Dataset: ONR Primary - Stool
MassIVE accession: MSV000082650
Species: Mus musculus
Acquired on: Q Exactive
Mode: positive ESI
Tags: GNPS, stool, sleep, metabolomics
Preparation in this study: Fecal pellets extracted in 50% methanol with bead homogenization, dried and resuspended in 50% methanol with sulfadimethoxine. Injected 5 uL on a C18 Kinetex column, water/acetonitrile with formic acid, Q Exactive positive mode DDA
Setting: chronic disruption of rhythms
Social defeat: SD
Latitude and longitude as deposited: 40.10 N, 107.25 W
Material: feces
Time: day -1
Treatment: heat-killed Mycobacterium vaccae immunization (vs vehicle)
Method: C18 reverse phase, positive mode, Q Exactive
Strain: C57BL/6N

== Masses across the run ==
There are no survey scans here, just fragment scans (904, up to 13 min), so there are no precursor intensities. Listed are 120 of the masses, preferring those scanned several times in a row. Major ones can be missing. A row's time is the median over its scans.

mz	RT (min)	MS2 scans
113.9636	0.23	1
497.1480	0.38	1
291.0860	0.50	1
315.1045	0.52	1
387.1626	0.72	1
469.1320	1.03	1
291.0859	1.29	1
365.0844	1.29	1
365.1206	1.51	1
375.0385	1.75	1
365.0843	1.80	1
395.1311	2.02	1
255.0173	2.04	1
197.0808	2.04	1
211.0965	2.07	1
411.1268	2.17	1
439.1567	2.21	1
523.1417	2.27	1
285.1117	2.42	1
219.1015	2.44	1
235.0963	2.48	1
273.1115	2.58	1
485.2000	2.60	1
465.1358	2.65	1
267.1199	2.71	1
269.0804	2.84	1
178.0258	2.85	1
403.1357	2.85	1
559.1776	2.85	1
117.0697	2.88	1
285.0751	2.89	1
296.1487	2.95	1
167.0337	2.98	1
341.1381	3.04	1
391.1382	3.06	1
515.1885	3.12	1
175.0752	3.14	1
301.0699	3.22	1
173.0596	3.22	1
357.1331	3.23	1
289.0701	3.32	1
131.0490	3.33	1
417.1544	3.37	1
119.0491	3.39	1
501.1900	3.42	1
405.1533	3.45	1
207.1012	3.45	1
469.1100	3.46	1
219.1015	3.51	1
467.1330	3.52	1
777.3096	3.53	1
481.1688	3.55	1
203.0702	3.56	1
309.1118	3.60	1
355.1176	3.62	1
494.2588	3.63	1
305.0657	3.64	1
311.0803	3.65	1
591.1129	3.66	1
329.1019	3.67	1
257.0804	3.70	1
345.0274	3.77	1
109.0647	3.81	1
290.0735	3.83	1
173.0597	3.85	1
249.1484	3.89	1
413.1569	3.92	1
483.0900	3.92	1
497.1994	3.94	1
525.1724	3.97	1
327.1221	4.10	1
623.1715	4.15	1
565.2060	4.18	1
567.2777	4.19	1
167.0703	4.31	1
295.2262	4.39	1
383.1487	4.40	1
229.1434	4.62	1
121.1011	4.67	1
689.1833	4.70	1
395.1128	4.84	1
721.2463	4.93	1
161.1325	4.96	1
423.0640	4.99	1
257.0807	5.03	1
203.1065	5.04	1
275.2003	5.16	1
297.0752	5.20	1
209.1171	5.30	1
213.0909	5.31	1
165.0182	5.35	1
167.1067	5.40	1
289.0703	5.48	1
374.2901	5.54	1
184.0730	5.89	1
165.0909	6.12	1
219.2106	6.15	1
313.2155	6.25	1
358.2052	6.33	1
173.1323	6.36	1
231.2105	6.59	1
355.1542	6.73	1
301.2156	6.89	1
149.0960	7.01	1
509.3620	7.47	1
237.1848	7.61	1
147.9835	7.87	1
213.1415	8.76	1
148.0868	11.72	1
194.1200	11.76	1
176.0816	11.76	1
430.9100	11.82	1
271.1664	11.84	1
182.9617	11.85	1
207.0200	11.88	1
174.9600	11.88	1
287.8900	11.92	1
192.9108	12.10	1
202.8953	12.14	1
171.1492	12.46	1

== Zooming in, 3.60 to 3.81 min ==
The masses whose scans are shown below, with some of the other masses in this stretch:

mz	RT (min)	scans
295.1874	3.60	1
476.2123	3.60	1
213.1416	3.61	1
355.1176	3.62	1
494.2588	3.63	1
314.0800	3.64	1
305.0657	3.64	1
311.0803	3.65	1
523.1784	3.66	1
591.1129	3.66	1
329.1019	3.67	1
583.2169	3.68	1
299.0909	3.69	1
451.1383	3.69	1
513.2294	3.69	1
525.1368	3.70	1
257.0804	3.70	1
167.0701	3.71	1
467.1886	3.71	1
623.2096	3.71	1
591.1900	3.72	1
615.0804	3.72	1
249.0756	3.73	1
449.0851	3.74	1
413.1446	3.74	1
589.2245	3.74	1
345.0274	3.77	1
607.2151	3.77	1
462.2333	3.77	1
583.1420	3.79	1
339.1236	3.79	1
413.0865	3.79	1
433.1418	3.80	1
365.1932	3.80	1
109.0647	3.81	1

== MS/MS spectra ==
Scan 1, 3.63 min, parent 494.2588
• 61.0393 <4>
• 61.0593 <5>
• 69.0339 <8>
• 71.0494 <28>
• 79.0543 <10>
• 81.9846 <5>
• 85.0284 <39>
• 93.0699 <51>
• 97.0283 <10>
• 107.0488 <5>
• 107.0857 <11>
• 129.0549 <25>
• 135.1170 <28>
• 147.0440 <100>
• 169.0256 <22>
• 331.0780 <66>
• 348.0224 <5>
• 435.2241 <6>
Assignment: Fragments with one fitting formula: 135.1170 C10H15+, 129.0549 C6H9O3+, 107.0857 C8H11+, 97.0283 C5H5O2+, 93.0699 C7H9+, 85.0284 C4H5O2+, 79.0543 C6H7+, 71.0494 C4H7O+, 69.0339 C4H5O+. Formula: undetermined. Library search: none.

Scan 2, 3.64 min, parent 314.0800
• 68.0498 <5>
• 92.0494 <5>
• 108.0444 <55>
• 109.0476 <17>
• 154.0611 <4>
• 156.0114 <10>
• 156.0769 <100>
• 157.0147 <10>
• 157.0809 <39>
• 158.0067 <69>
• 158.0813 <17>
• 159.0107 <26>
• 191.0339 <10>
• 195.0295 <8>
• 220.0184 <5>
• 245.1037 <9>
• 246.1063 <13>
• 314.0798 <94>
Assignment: Fragments with one fitting formula: 156.0769 C6H10N3O2+, 108.0444 C6H6NO+, 92.0494 C6H6N+. Formula: undetermined. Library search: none.

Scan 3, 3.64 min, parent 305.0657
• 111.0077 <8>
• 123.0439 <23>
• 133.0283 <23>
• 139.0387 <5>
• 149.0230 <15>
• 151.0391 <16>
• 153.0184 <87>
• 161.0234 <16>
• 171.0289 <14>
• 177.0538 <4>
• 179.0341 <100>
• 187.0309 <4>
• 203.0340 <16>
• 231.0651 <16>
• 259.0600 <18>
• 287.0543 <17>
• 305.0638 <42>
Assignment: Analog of 3-(3,4-Dihydroxyphenyl)-1-(2,4,6-trihydroxyphenyl)prop-2-en-1-one (O=C(C=Cc1ccc(O)c(O)c1)c1c(O)cc(O)cc1O); mass difference +15.9949, +O. Likely C15H12O7, observed as [M+H]+. Most simply an extra oxygen (hydroxylated or oxidized form), position undetermined. The link is tentative.
Assigned peaks: 305.0638 precursor; 287.0543 C15H11O6+ (loss of H2O); 203.0340 C11H7O4+; 179.0341 C9H7O4+; 177.0538 C10H9O3+; 171.0289 C7H7O5+; 161.0234 C9H5O3+; 153.0184 C7H5O4+; 151.0391 C8H7O3+; 139.0387 C7H7O3+; 123.0439 C7H7O2+; 111.0077 C5H3O3+

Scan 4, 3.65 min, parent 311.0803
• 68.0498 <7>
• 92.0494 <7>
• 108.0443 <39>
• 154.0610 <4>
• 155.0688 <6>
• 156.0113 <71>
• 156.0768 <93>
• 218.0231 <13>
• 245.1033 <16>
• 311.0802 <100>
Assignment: [M+H]+ of Sulfadimethoxine (C12H14N4O4S); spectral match. COc1cc(NS(=O)(=O)c2ccc(N)cc2)nc(OC)n1.
Assigned peaks: 311.0802 precursor; 245.1033 C12H13N4O2+ (loss of H2O2S); 218.0231 C6H8N3O4S+ (loss of C6H7N); 156.0768 C6H10N3O2+; 156.0113 C6H6NO2S+; 154.0610 C6H8N3O2+; 108.0443 C6H6NO+; 92.0494 C6H6N+

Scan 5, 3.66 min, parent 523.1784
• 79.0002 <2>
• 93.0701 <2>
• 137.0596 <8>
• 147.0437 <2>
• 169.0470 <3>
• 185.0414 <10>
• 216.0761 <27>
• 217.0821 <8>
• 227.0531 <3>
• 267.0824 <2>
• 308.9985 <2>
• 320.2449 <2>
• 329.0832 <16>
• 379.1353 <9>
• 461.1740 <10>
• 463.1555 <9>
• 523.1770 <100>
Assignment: Ion C23H32NaO12+, likely [M+Na]+ of C23H32O12; structure open. (p = 0.97). Class: Saccharolipids.
Candidates for C23H32O12 [M+Na]+, with the chance of each: CC=Cc1cc(OC)c(OC2OC(COC(=O)CC(C)(O)CC(=O)O)C(O)C(O)C2O)c(OC)c1 (in silico) (0.17); not listed (0.83)
Assigned peaks: 523.1770 precursor; 379.1353 C17H24NaO8+; 329.0832 C12H18NaO9+; 227.0531 C8H12NaO6+; 216.0761 C11H13NaO3+•; 185.0414 C6H10NaO5+; 169.0470 C6H10NaO4+; 147.0437 C9H7O2+; 137.0596 C8H9O2+; 93.0701 C7H9+

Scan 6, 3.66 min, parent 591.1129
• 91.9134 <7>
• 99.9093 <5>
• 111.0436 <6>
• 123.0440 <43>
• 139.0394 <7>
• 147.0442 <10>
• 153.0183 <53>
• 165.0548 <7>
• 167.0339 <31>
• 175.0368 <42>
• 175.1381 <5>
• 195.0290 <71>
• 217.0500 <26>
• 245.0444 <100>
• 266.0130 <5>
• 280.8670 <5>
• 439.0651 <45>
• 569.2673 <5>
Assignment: Tentative composition C30H23O13+. (p = 0.86).
Candidates for C30H22O13 [M+H]+, with the chance of each: O=C1c2c(O)cc(O)c(C3C(=O)c4c(O)cc(O)cc4OC3c3ccc(O)cc3)c2OC(c2cc(O)c(O)c(O)c2)C1O (0.08); O=C1c2c(O)cc(O)cc2OC(c2ccc(O)c(-c3c(O)cc4c(c3O)C(=O)C(O)C(c3ccc(O)c(O)c3)O4)c2)C1O (0.07); not listed (0.85)
Assigned peaks: 439.0651 C22H15O10+; 245.0444 C13H9O5+; 217.0500 C12H9O4+; 195.0290 C9H7O5+; 167.0339 C8H7O4+; 165.0548 C9H9O3+; 153.0183 C7H5O4+; 147.0442 C9H7O2+; 139.0394 C7H7O3+; 123.0440 C7H7O2+; 111.0436 C6H7O2+

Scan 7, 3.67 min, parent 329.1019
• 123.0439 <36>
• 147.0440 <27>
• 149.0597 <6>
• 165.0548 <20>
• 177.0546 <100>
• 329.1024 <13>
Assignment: The ion is C18H17O6+. (p = 0.98).
Assigned peaks: 329.1024 precursor; 177.0546 C10H9O3+; 165.0548 C9H9O3+; 149.0597 C9H9O2+; 147.0440 C9H7O2+; 123.0439 C7H7O2+

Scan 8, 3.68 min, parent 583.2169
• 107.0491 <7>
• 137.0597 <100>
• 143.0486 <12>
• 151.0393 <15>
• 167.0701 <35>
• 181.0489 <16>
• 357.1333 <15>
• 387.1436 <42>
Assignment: The ion is C31H35O11+. (p = 0.97). Class: Furanoid lignans.
Assigned peaks: 387.1436 C21H23O7+; 357.1333 C20H21O6+; 181.0489 C9H9O4+; 167.0701 C9H11O3+; 151.0393 C8H7O3+; 143.0486 C10H7O+; 137.0597 C8H9O2+; 107.0491 C7H7O+

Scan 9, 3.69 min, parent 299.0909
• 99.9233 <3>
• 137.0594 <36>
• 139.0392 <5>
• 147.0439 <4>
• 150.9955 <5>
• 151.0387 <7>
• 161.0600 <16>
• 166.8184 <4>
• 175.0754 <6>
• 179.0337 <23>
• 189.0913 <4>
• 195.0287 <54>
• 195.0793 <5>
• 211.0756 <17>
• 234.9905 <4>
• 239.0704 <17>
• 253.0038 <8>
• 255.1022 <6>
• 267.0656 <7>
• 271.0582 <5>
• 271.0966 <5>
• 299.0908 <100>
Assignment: The ion is C17H15O5+. (p = 0.97).
Assigned peaks: 299.0908 precursor; 271.0966 C16H15O4+ (loss of CO); 267.0656 C16H11O4+ (loss of CH4O); 255.1022 C16H15O3+ (loss of CO2); 239.0704 C15H11O3+ (loss of C2H4O2); 211.0756 C14H11O2+ (loss of C3H4O3); 195.0287 C9H7O5+; 179.0337 C9H7O4+; 175.0754 C11H11O2+; 161.0600 C10H9O2+; 151.0387 C8H7O3+; 147.0439 C9H7O2+; 139.0392 C7H7O3+; 137.0594 C8H9O2+

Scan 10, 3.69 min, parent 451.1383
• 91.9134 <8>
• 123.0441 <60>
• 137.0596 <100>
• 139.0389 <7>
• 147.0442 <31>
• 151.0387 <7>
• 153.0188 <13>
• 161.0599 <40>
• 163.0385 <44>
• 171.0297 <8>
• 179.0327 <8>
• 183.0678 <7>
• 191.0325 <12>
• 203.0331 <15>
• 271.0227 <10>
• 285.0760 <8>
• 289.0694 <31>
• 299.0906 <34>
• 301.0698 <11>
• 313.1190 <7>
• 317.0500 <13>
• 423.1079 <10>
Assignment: Tentative composition C25H23O8+. (p = 0.83).
Assigned peaks: 423.1079 C23H19O8+ (loss of C2H4); 301.0698 C16H13O6+; 299.0906 C17H15O5+; 285.0760 C16H13O5+; 203.0331 C11H7O4+; 171.0297 C7H7O5+; 163.0385 C9H7O3+; 161.0599 C10H9O2+; 153.0188 C7H5O4+; 151.0387 C8H7O3+; 147.0442 C9H7O2+; 139.0389 C7H7O3+; 137.0596 C8H9O2+; 123.0441 C7H7O2+

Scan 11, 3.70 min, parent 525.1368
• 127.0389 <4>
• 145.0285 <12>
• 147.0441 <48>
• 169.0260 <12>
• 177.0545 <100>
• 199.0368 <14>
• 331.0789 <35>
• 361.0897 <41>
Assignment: Ion C25H26NaO11+, likely [M+Na]+ of C25H26O11; structure open. (p = 0.97). Class: Cinnamic acids and derivatives.
Candidates for C25H26O11 [M+Na]+, with the chance of each: COc1cc(C=CC(=O)OC2C(OC(=O)C=Cc3ccc(O)cc3)OC(CO)C(O)C2O)ccc1O (in silico) (0.07); COc1cc(C=CC(=O)OC2OC(CO)C(O)C(O)C2OC(=O)C=Cc2ccc(O)cc2)ccc1O (in silico) (0.04); COc1cc(C=CC(=O)OC2C(O)C(CO)OC(O)C2OC(=O)C=Cc2ccc(O)cc2)ccc1O (in silico) (0.03); not listed (0.86)
Assigned peaks: 361.0897 C16H18NaO8+; 331.0789 C15H16NaO7+; 199.0368 C10H8NaO3+; 177.0545 C10H9O3+; 169.0260 C9H6NaO2+; 147.0441 C9H7O2+; 145.0285 C9H5O2+; 127.0389 C6H7O3+

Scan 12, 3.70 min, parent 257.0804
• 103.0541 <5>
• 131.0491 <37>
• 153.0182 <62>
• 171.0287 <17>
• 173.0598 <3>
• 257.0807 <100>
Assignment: C15H12O4, seen as [M+H]+. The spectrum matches Pinocembrin, O=C1CC(c2ccccc2)Oc2cc(O)cc(O)c21 (MSI level 2).
Assigned peaks: 257.0807 precursor; 173.0598 C11H9O2+ (loss of C4H4O2); 153.0182 C7H5O4+; 131.0491 C9H7O+; 103.0541 C8H7+

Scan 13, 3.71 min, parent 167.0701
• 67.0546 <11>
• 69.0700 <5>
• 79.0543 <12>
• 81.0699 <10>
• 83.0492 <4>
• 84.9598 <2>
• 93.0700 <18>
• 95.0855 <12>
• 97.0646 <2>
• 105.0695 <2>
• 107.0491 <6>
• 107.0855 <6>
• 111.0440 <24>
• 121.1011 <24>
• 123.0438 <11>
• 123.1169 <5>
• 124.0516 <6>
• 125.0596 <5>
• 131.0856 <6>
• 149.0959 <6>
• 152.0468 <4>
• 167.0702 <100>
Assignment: The ion is C9H11O3+. (p = 0.99).
Assigned peaks: 167.0702 precursor; 152.0468 C8H8O3+•; 125.0596 C7H9O2+ (loss of C2H2O); 124.0516 C7H8O2+•; 123.0438 C7H7O2+ (loss of C2H4O); 111.0440 C6H7O2+ (loss of C3H4O); 107.0491 C7H7O+ (loss of C2H4O2); 105.0695 C8H9+ (loss of CH2O3); 97.0646 C6H9O+ (loss of C3H2O2); 95.0855 C7H11+ (loss of C2O3); 93.0700 C7H9+ (loss of C2H2O3); 83.0492 C5H7O+ (loss of C4H4O2); 81.0699 C6H9+ (loss of C3H2O3); 79.0543 C6H7+ (loss of C3H4O3); 69.0700 C5H9+ (loss of C4H2O3); 67.0546 C5H7+

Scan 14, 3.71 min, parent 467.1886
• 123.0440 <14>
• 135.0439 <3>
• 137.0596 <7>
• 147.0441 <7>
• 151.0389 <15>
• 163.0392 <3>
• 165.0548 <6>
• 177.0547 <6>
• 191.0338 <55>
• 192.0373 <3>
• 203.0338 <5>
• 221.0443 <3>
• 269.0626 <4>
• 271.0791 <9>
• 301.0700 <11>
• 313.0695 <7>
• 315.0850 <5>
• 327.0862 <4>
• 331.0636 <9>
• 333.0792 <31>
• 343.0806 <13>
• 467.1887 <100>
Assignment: Ion C21H32NaO10+, likely [M+Na]+ of C21H32O10; structure open. Another ion of the same compound would help confirm this. (p = 0.91).
Assigned peaks: 467.1887 precursor; 333.0792 C11H18NaO10+; 331.0636 C11H16NaO10+; 271.0791 C10H16NaO7+; 269.0626 C10H14NaO7+; 221.0443 C11H9O5+; 203.0338 C11H7O4+; 191.0338 C10H7O4+; 177.0547 C10H9O3+; 165.0548 C9H9O3+; 163.0392 C9H7O3+; 151.0389 C8H7O3+; 147.0441 C9H7O2+; 137.0596 C8H9O2+; 135.0439 C8H7O2+; 123.0440 C7H7O2+

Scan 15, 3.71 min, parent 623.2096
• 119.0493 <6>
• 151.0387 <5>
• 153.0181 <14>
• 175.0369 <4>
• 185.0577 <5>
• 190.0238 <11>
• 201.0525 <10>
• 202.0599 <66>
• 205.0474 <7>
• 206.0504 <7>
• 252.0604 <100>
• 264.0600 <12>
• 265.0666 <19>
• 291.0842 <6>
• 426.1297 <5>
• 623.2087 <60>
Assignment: Tentative composition C31H36NaO12+. (p = 0.50).
Assigned peaks: 623.2087 precursor; 291.0842 C13H16NaO6+; 264.0600 C11H13NaO6+•; 252.0604 C10H13NaO6+•; 205.0474 C9H10NaO4+; 202.0599 C10H11NaO3+•; 201.0525 C10H10NaO3+; 190.0238 C8H7NaO4+•; 185.0577 C10H10NaO2+; 175.0369 C8H8NaO3+; 153.0181 C7H5O4+; 151.0387 C8H7O3+; 119.0493 C8H7O+

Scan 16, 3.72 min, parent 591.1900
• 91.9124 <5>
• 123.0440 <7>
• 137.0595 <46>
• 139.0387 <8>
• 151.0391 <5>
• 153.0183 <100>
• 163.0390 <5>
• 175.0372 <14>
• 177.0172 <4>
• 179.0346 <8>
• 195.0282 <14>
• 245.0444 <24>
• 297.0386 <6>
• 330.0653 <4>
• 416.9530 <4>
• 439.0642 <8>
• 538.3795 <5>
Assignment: Fragments with one fitting formula: 139.0387 C7H7O3+, 123.0440 C7H7O2+. Formula: undetermined. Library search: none.

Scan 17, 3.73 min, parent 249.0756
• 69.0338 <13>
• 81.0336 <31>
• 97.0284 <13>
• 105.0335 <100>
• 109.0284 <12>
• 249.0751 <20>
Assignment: The ion is C13H13O5+. (p = 1.00).
Candidates, with the chance of each: vacciniin, O=C(OCC1OC(O)C(O)C(O)C1O)c1ccccc1 as [M+H-2H2O]+ (0.09); O=C(OC1COC2C(O)C(O)OC12)c1ccccc1 as [M+H-H2O]+ (0.08); O=C(OC1C(O)C2COC(O2)C1O)c1ccccc1 as [M+H-H2O]+ (0.07); O=C(OC1COC2C(=O)COC12)c1ccccc1 as [M+H]+ (0.05); not listed (0.71)
Assigned peaks: 249.0751 precursor; 109.0284 C6H5O2+; 105.0335 C7H5O+; 97.0284 C5H5O2+; 81.0336 C5H5O+; 69.0338 C4H5O+

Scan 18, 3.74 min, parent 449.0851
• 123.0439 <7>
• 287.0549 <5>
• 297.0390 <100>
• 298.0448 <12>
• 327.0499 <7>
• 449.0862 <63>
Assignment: Likely Mururin A, O=c1cc2oc3cc4c(c5oc(O)cc(c2cc1O)c35)CC(O)C(c1ccc(O)c(O)c1)O4 (C24H16O9, [M+H]+). (p = 0.77).
Candidates for C24H16O9 [M+H]+, with the chance of each: Mururin A, O=c1cc2oc3cc4c(c5oc(O)cc(c2cc1O)c35)CC(O)C(c1ccc(O)c(O)c1)O4 (0.77); not listed (0.23)
Assigned peaks: 449.0862 precursor; 327.0499 C17H11O7+; 297.0390 C16H9O6+; 287.0549 C15H11O6+; 123.0439 C7H7O2+

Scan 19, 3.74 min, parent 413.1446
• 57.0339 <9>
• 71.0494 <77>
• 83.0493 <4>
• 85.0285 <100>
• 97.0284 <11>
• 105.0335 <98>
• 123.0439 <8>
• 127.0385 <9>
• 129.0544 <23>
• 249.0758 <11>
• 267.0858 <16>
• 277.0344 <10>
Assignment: The ion is C19H25O10+. (p = 0.96).
Assigned peaks: 267.0858 C13H15O6+; 249.0758 C13H13O5+; 129.0544 C6H9O3+; 127.0385 C6H7O3+; 123.0439 C7H7O2+; 105.0335 C7H5O+; 97.0284 C5H5O2+; 85.0285 C4H5O2+; 83.0493 C5H7O+; 71.0494 C4H7O+; 57.0339 C3H5O+

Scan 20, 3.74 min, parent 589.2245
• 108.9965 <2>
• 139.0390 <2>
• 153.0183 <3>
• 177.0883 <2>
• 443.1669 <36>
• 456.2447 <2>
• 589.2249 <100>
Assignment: Ion C28H38NaO12+, likely [M+Na]+ of C28H38O12; structure open. (p = 0.93).
Assigned peaks: 589.2249 precursor; 443.1669 C22H28NaO8+; 177.0883 C9H14NaO2+; 153.0183 C7H5O4+; 139.0390 C7H7O3+

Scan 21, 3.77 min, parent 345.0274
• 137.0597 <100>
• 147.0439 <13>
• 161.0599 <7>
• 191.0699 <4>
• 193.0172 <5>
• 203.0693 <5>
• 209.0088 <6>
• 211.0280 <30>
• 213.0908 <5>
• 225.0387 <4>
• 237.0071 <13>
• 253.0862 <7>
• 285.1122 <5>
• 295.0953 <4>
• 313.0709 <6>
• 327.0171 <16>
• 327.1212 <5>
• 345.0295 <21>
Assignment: Losses from the precursor: H2O to 327.0171. Fragments with one fitting formula: 137.0597 C8H9O2+. Formula: undetermined. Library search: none.

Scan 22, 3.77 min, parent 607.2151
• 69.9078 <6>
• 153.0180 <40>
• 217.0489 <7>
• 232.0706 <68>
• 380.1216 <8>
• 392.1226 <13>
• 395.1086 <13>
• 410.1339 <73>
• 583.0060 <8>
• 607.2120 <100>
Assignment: Ranked ion formulas (unconfirmed): C31H36NaO11+, score 0.30. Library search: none.

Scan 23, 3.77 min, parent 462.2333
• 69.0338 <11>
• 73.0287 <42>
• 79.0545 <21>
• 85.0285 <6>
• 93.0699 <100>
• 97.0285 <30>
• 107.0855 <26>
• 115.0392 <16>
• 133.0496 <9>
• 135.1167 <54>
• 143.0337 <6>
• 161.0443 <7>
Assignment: Comes out with scan 14, and the two masses fit one molecule, C21H32O10, as [M+Na]+ there and [M+NH4]+ here. So this ion is probably C21H36NO10+.
Assigned peaks: 161.0443 C6H9O5+; 143.0337 C6H7O4+; 135.1167 C10H15+; 133.0496 C5H9O4+; 115.0392 C5H7O3+; 107.0855 C8H11+; 97.0285 C5H5O2+; 93.0699 C7H9+; 85.0285 C4H5O2+; 79.0545 C6H7+; 73.0287 C3H5O2+; 69.0338 C4H5O+

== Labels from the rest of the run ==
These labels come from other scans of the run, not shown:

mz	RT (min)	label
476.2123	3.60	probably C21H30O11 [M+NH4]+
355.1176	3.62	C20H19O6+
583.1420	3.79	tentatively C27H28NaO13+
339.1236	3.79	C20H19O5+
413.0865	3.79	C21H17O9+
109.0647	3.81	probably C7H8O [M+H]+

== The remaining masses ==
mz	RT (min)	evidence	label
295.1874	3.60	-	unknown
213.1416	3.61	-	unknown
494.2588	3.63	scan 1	unknown
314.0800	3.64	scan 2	unknown
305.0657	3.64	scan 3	probably C15H12O7 [M+H]+
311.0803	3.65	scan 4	putatively Sulfadimethoxine, C12H14N4O4S [M+H]+, often an added standard
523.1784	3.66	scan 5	probably C23H32O12 [M+Na]+
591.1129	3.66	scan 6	tentatively C30H23O13+
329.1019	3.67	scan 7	C18H17O6+
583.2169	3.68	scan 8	C31H35O11+
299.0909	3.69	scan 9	C17H15O5+
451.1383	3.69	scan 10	tentatively C25H23O8+
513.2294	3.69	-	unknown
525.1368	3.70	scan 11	probably C25H26O11 [M+Na]+
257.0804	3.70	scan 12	putatively Pinocembrin, C15H12O4 [M+H]+
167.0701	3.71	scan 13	C9H11O3+
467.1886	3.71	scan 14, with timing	probably [M+Na]+ of the molecule that gives 462.2333 (C21H32O10)
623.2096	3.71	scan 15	tentatively C31H36NaO12+
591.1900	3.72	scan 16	unknown
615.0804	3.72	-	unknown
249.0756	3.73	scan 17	C13H13O5+
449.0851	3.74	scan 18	likely Mururin A, C24H16O9 [M+H]+
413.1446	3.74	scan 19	C19H25O10+
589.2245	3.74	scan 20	probably C28H38O12 [M+Na]+
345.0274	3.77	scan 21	unknown
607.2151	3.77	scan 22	unknown
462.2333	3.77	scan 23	probably C21H32O10 [M+NH4]+
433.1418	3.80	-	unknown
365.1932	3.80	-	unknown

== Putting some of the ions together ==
- At 3.77 min, 2 masses probably come from one molecule, C21H32O10: 462.2333 [M+NH4]+ and 467.1886 [M+Na]+.